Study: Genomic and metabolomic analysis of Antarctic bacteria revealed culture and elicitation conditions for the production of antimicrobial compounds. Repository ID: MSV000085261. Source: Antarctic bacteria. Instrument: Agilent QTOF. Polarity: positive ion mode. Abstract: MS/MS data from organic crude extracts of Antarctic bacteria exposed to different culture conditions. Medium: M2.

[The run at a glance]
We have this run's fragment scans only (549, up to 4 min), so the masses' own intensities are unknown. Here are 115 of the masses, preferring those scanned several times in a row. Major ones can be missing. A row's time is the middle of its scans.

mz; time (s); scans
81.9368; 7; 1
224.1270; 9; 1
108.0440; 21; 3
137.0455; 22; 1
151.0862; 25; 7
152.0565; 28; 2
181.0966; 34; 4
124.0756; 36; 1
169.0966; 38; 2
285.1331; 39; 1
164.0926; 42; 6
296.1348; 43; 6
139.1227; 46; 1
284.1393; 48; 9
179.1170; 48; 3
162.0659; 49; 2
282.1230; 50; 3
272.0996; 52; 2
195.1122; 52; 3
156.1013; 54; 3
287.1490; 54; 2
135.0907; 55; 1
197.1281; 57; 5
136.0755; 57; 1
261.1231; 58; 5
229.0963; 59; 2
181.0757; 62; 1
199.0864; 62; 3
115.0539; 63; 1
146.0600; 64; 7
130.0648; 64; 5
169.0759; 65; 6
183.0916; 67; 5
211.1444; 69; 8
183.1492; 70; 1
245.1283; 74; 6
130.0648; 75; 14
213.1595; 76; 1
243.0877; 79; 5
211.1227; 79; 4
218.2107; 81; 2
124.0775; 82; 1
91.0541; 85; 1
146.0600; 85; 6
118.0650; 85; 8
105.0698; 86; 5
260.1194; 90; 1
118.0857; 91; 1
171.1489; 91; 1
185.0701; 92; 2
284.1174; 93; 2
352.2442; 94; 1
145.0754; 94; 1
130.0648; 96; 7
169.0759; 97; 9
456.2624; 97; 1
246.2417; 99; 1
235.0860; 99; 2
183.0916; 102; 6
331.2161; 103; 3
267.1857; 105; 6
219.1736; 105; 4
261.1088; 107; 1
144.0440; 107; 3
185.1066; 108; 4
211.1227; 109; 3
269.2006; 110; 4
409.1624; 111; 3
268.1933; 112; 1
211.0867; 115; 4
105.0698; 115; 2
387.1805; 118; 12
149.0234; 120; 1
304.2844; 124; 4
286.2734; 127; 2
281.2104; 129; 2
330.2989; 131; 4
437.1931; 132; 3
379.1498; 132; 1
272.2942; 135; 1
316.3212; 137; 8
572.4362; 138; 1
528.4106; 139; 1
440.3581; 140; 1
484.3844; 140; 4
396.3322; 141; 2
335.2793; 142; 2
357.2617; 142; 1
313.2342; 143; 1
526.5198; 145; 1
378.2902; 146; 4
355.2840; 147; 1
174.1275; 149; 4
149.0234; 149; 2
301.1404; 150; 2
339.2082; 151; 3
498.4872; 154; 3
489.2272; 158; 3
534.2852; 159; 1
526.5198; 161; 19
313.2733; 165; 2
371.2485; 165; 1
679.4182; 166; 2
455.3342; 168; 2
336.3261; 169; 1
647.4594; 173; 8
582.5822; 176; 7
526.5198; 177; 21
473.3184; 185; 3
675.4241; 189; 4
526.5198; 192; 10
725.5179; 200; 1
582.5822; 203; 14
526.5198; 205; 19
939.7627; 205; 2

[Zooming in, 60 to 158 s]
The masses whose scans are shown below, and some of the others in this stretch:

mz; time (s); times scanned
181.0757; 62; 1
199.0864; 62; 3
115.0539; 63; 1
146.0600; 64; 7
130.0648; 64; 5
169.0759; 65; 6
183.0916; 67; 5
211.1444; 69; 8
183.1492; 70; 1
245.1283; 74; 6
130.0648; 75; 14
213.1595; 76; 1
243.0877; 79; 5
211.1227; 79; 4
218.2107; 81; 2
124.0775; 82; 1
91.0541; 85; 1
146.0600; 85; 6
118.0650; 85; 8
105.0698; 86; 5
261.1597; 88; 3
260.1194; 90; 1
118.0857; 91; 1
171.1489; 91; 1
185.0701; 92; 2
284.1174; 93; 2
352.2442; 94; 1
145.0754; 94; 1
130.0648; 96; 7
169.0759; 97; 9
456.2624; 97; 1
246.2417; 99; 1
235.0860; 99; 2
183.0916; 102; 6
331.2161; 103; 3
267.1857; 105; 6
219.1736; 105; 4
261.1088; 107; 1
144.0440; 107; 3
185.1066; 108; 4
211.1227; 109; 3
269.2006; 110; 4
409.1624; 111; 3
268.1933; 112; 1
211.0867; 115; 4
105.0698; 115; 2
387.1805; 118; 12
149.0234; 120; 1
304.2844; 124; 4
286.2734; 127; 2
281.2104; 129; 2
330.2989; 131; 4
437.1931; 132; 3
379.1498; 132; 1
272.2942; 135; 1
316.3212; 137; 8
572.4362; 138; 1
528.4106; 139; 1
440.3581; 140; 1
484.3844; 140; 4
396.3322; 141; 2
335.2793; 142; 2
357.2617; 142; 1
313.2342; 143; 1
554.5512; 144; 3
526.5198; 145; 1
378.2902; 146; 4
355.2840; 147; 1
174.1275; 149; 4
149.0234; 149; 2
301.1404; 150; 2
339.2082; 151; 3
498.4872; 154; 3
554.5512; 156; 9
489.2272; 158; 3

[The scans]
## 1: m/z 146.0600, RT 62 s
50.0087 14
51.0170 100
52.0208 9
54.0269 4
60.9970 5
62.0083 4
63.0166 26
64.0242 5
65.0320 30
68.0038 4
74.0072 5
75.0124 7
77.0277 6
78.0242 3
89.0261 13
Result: The ion is C9H8NO+. Much of the strong signal is not assigned to this ion.

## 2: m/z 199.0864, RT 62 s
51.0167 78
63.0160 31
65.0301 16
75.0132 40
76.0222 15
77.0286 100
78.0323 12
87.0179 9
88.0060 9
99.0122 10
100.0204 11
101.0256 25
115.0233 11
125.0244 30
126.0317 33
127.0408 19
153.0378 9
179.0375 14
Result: The ion is C12H11N2O+. A better scan would help confirm this. Much of the strong signal is not assigned to this ion.

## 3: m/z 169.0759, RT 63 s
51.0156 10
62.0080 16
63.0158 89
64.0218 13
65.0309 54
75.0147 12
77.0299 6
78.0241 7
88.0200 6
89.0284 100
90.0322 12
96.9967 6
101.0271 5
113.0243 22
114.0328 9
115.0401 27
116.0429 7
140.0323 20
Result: The ion is C11H9N2+. A better scan would help confirm this. Much of the strong signal is not assigned to this ion.

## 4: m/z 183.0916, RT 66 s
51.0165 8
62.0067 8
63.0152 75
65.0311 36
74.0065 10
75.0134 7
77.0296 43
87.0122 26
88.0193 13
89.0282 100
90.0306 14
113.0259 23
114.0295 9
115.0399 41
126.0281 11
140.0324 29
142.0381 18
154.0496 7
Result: Ion formula probably C12H11N2+. A better scan would help confirm this. Much of the strong signal is not assigned to this ion.

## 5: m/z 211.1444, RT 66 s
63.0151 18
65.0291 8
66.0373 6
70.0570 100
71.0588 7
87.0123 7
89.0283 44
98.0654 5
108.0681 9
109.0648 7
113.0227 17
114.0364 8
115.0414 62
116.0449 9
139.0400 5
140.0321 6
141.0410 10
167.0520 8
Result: Ion formula probably C11H19N2O2+. A better scan would help confirm this. Much of the strong signal is not assigned to this ion.

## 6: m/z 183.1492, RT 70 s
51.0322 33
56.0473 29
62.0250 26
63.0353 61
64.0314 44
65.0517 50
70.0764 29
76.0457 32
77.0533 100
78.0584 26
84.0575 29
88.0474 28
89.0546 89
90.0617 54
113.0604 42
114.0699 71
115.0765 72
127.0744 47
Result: Ion formula probably C10H19N2O+. A better scan would help confirm this. Much of the strong signal is not assigned to this ion.

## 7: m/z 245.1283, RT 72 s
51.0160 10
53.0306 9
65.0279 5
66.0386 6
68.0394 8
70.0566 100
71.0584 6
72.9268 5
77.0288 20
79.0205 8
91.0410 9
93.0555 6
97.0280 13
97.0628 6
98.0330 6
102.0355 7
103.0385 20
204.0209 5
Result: Ion formula probably C14H17N2O2+. A better scan would help confirm this. Much of the strong signal is not assigned to this ion.

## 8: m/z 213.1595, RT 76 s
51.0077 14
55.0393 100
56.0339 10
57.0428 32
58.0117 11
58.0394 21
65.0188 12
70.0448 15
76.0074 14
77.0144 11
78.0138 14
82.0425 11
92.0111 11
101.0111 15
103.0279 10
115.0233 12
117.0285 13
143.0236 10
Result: Ion formula probably C11H21N2O2+. A better scan would help confirm this. Much of the strong signal is not assigned to this ion.

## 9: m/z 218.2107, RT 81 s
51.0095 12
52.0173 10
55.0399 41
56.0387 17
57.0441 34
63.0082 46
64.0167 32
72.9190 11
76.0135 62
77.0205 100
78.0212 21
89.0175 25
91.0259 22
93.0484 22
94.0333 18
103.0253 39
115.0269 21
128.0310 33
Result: Ion formula probably C12H28NO2+. A better scan would help confirm this. Much of the strong signal is not assigned to this ion.

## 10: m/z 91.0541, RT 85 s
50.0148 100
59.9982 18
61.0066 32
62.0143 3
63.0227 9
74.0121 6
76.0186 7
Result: Ion formula probably C7H7+. Confidence 0.83.
Peak assignments:
- 63.0227 C5H3+ (loss of C2H4)

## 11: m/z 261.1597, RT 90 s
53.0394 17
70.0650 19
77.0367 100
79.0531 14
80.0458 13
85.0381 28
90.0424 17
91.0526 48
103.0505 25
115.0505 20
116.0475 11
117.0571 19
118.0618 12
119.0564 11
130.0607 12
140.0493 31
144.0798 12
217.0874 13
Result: Likely formula C15H20N2O2 ([M+H]+, ion C15H21N2O2+). A better scan would help confirm this. Confidence 0.75.
Peak assignments:
- 144.0798 C10H10N+
- 140.0493 C10H6N+
- 116.0475 C8H6N+
- 115.0505 C4H7N2O2+
- 103.0505 C3H7N2O2+
- 91.0526 C7H7+
- 85.0381 C3H5N2O+
- 79.0531 C6H7+
- 77.0367 C6H5+
- 70.0650 C4H8N+
- 53.0394 C4H5+

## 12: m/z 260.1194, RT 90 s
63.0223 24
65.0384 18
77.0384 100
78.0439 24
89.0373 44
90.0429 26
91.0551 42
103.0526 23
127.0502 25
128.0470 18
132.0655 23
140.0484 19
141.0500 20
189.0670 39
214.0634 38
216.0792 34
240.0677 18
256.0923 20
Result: Low-mass fragments fit 77.0384 C6H5+.

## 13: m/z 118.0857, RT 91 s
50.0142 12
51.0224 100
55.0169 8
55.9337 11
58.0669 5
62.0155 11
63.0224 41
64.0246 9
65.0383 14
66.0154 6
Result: Ion formula probably C5H12NO2+. Confidence 0.67.
Peak assignments:
- 65.0383 C5H5+ (loss of 2 H2O + NH3)
- 55.0169 C3H3O+
- 51.0224 C4H3+

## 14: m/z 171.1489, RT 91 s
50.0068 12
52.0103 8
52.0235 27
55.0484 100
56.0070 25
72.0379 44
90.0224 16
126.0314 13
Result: The ion is C9H19N2O+. A better scan would help confirm this. Much of the strong signal is not assigned to this ion.

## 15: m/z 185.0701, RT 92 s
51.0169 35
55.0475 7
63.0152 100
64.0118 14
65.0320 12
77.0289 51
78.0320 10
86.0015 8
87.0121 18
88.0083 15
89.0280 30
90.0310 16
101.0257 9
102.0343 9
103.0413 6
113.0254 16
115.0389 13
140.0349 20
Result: Ion formula probably C11H9N2O+. A better scan would help confirm this. Much of the strong signal is not assigned to this ion.

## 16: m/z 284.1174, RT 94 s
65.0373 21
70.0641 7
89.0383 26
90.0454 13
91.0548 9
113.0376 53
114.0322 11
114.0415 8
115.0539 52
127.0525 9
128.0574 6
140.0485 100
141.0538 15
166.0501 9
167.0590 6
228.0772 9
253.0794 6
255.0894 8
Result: Likely formula C19H13N3 ([M+H]+, ion C19H14N3+). Confidence 0.96.
Peak assignments:
- 255.0894 C18H11N2+ (loss of CH3N)
- 167.0590 C11H7N2+
- 140.0485 C10H6N+
- 127.0525 C10H7+
- 115.0539 C9H7+
- 113.0376 C9H5+
- 91.0548 C7H7+
- 89.0383 C7H5+
- 65.0373 C5H5+
Chance of each structure for C19H13N3 [M+H]+:
- 11% Eudistomin U, c1ccc2c(-c3nccc4c3[nH]c3ccccc34)c[nH]c2c1
- 10% Marinoquinoline E, c1ccc2c(c1)nc(-c1c[nH]c3ccccc13)c1[nH]ccc12
- 79% other

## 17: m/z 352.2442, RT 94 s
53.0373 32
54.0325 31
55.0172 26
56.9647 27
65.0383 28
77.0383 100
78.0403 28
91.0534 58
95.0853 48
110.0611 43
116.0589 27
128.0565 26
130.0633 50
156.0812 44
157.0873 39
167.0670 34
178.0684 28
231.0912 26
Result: Low-mass fragments fit 110.0611 C6H8NO+, 95.0853 C7H11+, 55.0172 C3H3O+, 54.0325 C3H4N+.

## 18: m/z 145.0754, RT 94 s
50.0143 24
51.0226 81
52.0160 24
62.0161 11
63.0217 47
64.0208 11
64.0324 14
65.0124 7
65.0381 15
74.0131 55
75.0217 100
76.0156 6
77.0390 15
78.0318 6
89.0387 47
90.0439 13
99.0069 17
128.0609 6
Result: Likely formula C9H8N2 ([M+H]+, ion C9H9N2+). Confidence 0.91.
Peak assignments:
- 89.0387 C7H5+ (loss of C2H4N2)
- 77.0390 C6H5+ (loss of C3H4N2)
- 65.0381 C5H5+ (loss of C4H4N2)
- 65.0124 C3HN2+ (loss of C6H8)
- 63.0217 C5H3+ (loss of C4H6N2)
- 51.0226 C4H3+ (loss of C5H6N2)

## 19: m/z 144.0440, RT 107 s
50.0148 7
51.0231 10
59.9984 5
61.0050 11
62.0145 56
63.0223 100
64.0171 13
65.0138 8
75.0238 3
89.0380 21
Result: The ion is C9H6NO+. Confidence 1.00.
Peak assignments:
- 89.0380 C7H5+ (loss of C2HNO)
- 63.0223 C5H3+ (loss of C4H3NO)
- 51.0231 C4H3+ (loss of C5H3NO)

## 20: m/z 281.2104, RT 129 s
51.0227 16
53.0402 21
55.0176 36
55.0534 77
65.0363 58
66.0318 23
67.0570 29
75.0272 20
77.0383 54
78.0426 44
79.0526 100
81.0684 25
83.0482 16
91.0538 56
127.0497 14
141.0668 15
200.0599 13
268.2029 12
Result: The ion is C17H29O3+. Confidence 0.98.
Peak assignments:
- 91.0538 C7H7+
- 83.0482 C5H7O+
- 81.0684 C6H9+
- 79.0526 C6H7+
- 77.0383 C6H5+
- 55.0534 C4H7+
- 55.0176 C3H3O+
- 51.0227 C4H3+

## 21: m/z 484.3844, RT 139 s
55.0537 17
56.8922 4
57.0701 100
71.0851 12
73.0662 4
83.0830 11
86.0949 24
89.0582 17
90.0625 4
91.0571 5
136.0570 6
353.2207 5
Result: The ion is C24H54NO8+. Confidence 0.92.
Peak assignments:
- 89.0582 C4H9O2+
- 71.0851 C5H11+
- 57.0701 C4H9+
- 55.0537 C4H7+

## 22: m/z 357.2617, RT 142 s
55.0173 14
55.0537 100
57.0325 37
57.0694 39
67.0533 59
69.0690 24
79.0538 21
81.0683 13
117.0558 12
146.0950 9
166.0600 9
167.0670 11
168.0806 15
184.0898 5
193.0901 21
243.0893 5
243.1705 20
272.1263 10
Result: Likely formula C20H36O5 ([M+H]+, ion C20H37O5+). Confidence 0.90.
Peak assignments:
- 117.0558 C5H9O3+
- 81.0683 C6H9+
- 79.0538 C6H7+
- 69.0690 C5H9+
- 67.0533 C5H7+
- 57.0694 C4H9+
- 57.0325 C3H5O+
- 55.0537 C4H7+
- 55.0173 C3H3O+

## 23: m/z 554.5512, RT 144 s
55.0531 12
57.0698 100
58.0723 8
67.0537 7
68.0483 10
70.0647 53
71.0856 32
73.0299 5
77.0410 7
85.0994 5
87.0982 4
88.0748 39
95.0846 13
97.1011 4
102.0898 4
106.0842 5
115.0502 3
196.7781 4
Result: Ion formula probably C35H72NO3+. Confidence 0.88.
Peak assignments:
- 95.0846 C7H11+
- 85.0994 C6H13+
- 71.0856 C5H11+
- 67.0537 C5H7+
- 57.0698 C4H9+
- 55.0531 C4H7+

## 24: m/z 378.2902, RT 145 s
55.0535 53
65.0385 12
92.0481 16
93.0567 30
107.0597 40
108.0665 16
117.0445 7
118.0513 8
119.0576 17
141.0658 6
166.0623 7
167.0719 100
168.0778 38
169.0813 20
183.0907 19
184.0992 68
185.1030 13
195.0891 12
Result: Low-mass fragments fit 65.0385 C5H5+, 55.0535 C4H7+.

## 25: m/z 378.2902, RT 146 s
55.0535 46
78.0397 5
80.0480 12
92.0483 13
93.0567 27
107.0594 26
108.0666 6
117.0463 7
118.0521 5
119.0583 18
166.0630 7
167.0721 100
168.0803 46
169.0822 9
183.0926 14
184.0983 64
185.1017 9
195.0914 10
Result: Candidate ion formulas, none certain: C25H36N3+ 0.19. Low-mass fragments fit 55.0535 C4H7+.

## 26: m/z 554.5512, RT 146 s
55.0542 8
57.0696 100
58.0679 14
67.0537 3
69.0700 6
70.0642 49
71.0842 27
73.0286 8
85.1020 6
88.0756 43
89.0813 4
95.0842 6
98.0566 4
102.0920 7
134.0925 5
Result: Ion formula probably C35H72NO3+. Confidence 0.88.
Peak assignments:
- 95.0842 C7H11+
- 85.1020 C6H13+
- 73.0286 C3H5O2+
- 71.0842 C5H11+
- 69.0700 C5H9+
- 57.0696 C4H9+
- 55.0542 C4H7+

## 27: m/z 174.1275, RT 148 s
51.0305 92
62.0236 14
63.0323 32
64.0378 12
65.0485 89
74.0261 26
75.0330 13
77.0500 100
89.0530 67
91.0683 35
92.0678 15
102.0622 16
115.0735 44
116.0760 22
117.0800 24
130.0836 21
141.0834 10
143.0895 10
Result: The ion is C12H16N+. A better scan would help confirm this. Much of the strong signal is not assigned to this ion.

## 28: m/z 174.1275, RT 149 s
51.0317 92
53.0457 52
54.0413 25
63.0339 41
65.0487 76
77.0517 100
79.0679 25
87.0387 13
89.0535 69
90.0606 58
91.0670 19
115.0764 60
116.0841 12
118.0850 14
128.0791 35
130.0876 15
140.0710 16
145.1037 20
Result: The ion is C12H16N+. A better scan would help confirm this. Much of the strong signal is not assigned to this ion.

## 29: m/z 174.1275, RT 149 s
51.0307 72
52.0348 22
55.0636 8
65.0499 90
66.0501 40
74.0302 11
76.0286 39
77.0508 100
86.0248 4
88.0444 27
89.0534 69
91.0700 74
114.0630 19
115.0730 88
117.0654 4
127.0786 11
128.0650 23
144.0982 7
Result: The ion is C12H16N+. A better scan would help confirm this. Much of the strong signal is not assigned to this ion.

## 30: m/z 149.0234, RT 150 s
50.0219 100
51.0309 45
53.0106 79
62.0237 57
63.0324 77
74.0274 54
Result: Ion formula probably C8H5O3+. Much of the strong signal is not assigned to this ion.

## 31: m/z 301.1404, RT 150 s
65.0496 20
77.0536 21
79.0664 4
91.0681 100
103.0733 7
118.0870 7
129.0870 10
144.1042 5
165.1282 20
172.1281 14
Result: Low-mass fragments fit 165.1282 C11H17O+, 118.0870 C5H12NO2+.

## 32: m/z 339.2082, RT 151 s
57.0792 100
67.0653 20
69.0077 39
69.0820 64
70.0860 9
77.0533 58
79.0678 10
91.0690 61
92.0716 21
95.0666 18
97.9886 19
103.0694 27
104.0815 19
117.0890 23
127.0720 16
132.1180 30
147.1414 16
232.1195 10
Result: Ion formula probably C21H27N2O2+. A better scan would help confirm this. Much of the strong signal is not assigned to this ion.

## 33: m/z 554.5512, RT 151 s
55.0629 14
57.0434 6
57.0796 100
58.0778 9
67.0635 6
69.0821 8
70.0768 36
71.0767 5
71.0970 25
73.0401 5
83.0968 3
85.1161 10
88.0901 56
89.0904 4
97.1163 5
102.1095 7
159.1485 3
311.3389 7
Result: Ion formula probably C35H72NO3+. A better scan would help confirm this. Much of the strong signal is not assigned to this ion.

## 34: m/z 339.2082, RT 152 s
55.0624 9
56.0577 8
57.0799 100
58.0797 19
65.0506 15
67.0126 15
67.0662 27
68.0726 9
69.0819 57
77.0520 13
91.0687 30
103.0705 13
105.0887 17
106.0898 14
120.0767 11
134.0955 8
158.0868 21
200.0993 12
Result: Ion formula probably C21H27N2O2+. A better scan would help confirm this. Much of the strong signal is not assigned to this ion.

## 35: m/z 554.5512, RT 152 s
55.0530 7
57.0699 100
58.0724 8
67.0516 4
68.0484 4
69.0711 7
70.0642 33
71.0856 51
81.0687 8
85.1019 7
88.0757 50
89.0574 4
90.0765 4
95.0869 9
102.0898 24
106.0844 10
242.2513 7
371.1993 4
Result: Ion formula probably C35H72NO3+. Confidence 0.88.
Peak assignments:
- 85.1019 C6H13+
- 81.0687 C6H9+
- 71.0856 C5H11+
- 69.0711 C5H9+
- 57.0699 C4H9+
- 55.0530 C4H7+

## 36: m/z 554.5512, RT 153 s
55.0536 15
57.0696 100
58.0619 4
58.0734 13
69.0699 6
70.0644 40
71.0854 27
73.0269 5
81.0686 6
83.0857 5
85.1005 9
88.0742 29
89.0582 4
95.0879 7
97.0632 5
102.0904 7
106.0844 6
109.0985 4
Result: Ion formula probably C35H72NO3+. Confidence 0.88.
Peak assignments:
- 97.0632 C6H9O+
- 85.1005 C6H13+
- 83.0857 C6H11+
- 81.0686 C6H9+
- 73.0269 C3H5O2+
- 71.0854 C5H11+
- 69.0699 C5H9+
- 57.0696 C4H9+
- 55.0536 C4H7+

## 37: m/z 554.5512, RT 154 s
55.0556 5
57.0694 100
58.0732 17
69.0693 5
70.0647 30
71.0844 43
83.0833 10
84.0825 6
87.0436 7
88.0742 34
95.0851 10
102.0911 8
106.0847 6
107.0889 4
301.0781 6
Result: Ion formula probably C35H72NO3+. Confidence 0.88.
Peak assignments:
- 95.0851 C7H11+
- 87.0436 C4H7O2+
- 71.0844 C5H11+
- 69.0693 C5H9+
- 57.0694 C4H9+
- 55.0556 C4H7+

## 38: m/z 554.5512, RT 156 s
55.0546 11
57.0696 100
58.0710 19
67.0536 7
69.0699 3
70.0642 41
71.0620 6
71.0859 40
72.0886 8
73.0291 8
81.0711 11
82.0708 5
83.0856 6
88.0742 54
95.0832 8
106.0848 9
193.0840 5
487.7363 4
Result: Ion formula probably C35H72NO3+. Confidence 0.88.
Peak assignments:
- 83.0856 C6H11+
- 81.0711 C6H9+
- 73.0291 C3H5O2+
- 71.0859 C5H11+
- 67.0536 C5H7+
- 57.0696 C4H9+
- 55.0546 C4H7+

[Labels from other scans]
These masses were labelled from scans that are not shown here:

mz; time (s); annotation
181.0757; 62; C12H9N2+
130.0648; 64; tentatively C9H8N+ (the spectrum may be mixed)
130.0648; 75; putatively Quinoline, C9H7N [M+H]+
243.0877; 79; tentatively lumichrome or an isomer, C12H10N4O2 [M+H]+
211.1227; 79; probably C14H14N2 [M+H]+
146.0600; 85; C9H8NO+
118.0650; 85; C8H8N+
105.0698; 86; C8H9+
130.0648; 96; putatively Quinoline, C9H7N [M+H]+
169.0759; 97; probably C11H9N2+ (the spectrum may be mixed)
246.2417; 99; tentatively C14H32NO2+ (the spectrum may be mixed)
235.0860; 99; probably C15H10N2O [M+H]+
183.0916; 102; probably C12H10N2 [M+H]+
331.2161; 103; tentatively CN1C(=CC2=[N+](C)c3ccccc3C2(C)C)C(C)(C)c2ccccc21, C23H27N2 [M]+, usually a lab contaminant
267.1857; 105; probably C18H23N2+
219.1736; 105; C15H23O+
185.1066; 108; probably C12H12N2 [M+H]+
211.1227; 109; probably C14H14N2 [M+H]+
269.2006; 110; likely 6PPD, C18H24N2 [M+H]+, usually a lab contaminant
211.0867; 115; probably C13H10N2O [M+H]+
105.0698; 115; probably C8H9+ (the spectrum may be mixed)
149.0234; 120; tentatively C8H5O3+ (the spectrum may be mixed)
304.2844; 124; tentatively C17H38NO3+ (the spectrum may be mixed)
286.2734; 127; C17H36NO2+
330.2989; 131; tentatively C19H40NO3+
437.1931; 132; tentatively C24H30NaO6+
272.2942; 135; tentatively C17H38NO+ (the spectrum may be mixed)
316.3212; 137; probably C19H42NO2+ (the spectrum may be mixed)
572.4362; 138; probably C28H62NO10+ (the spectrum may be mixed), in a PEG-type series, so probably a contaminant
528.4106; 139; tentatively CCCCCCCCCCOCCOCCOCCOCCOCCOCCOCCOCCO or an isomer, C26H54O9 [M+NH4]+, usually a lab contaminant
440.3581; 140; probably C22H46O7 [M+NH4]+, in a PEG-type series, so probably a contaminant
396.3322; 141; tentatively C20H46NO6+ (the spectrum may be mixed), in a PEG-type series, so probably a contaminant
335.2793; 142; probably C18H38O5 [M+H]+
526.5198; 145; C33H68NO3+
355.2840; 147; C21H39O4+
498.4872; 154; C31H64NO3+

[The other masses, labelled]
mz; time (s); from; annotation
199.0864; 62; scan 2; probably C12H11N2O+ (the spectrum may be mixed)
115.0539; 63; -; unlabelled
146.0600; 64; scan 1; probably C9H8NO+ (the spectrum may be mixed)
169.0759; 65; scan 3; probably C11H9N2+ (the spectrum may be mixed)
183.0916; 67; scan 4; tentatively C12H11N2+ (the spectrum may be mixed)
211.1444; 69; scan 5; tentatively C11H19N2O2+ (the spectrum may be mixed)
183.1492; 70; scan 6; tentatively C10H19N2O+ (the spectrum may be mixed)
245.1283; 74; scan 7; tentatively C14H17N2O2+ (the spectrum may be mixed)
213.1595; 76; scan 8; tentatively C11H21N2O2+ (the spectrum may be mixed)
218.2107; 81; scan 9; tentatively C12H28NO2+ (the spectrum may be mixed)
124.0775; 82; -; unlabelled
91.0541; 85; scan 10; tentatively C7H7+
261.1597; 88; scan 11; probably C15H20N2O2 [M+H]+
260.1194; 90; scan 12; unlabelled
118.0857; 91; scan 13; tentatively C5H12NO2+
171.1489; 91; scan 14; probably C9H19N2O+ (the spectrum may be mixed)
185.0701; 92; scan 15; tentatively C11H9N2O+ (the spectrum may be mixed)
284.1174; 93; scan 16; probably C19H13N3 [M+H]+
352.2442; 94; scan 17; unlabelled
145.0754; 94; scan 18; probably C9H8N2 [M+H]+
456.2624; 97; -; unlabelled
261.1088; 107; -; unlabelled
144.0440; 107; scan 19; C9H6NO+
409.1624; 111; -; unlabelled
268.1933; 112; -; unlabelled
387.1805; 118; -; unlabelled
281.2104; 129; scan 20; C17H29O3+
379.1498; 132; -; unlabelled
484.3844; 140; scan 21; C24H54NO8+, in a PEG-type series, so probably a contaminant
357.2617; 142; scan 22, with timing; probably C20H36O5 [M+H]+, though it may just be [M+Na]+ of the molecule that gives 335.2793 (C18H38O5)
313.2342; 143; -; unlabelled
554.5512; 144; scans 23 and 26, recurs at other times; tentatively C35H72NO3+ (perhaps background, or a peak's tail)
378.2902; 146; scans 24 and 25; unlabelled
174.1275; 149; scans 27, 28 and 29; probably C12H16N+ (the spectrum may be mixed)
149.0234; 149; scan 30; tentatively C8H5O3+ (the spectrum may be mixed)
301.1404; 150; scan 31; unlabelled
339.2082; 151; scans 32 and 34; tentatively C21H27N2O2+ (the spectrum may be mixed)
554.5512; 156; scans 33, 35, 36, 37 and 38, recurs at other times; tentatively C35H72NO3+ (the spectrum may be mixed) (perhaps background, or a peak's tail)
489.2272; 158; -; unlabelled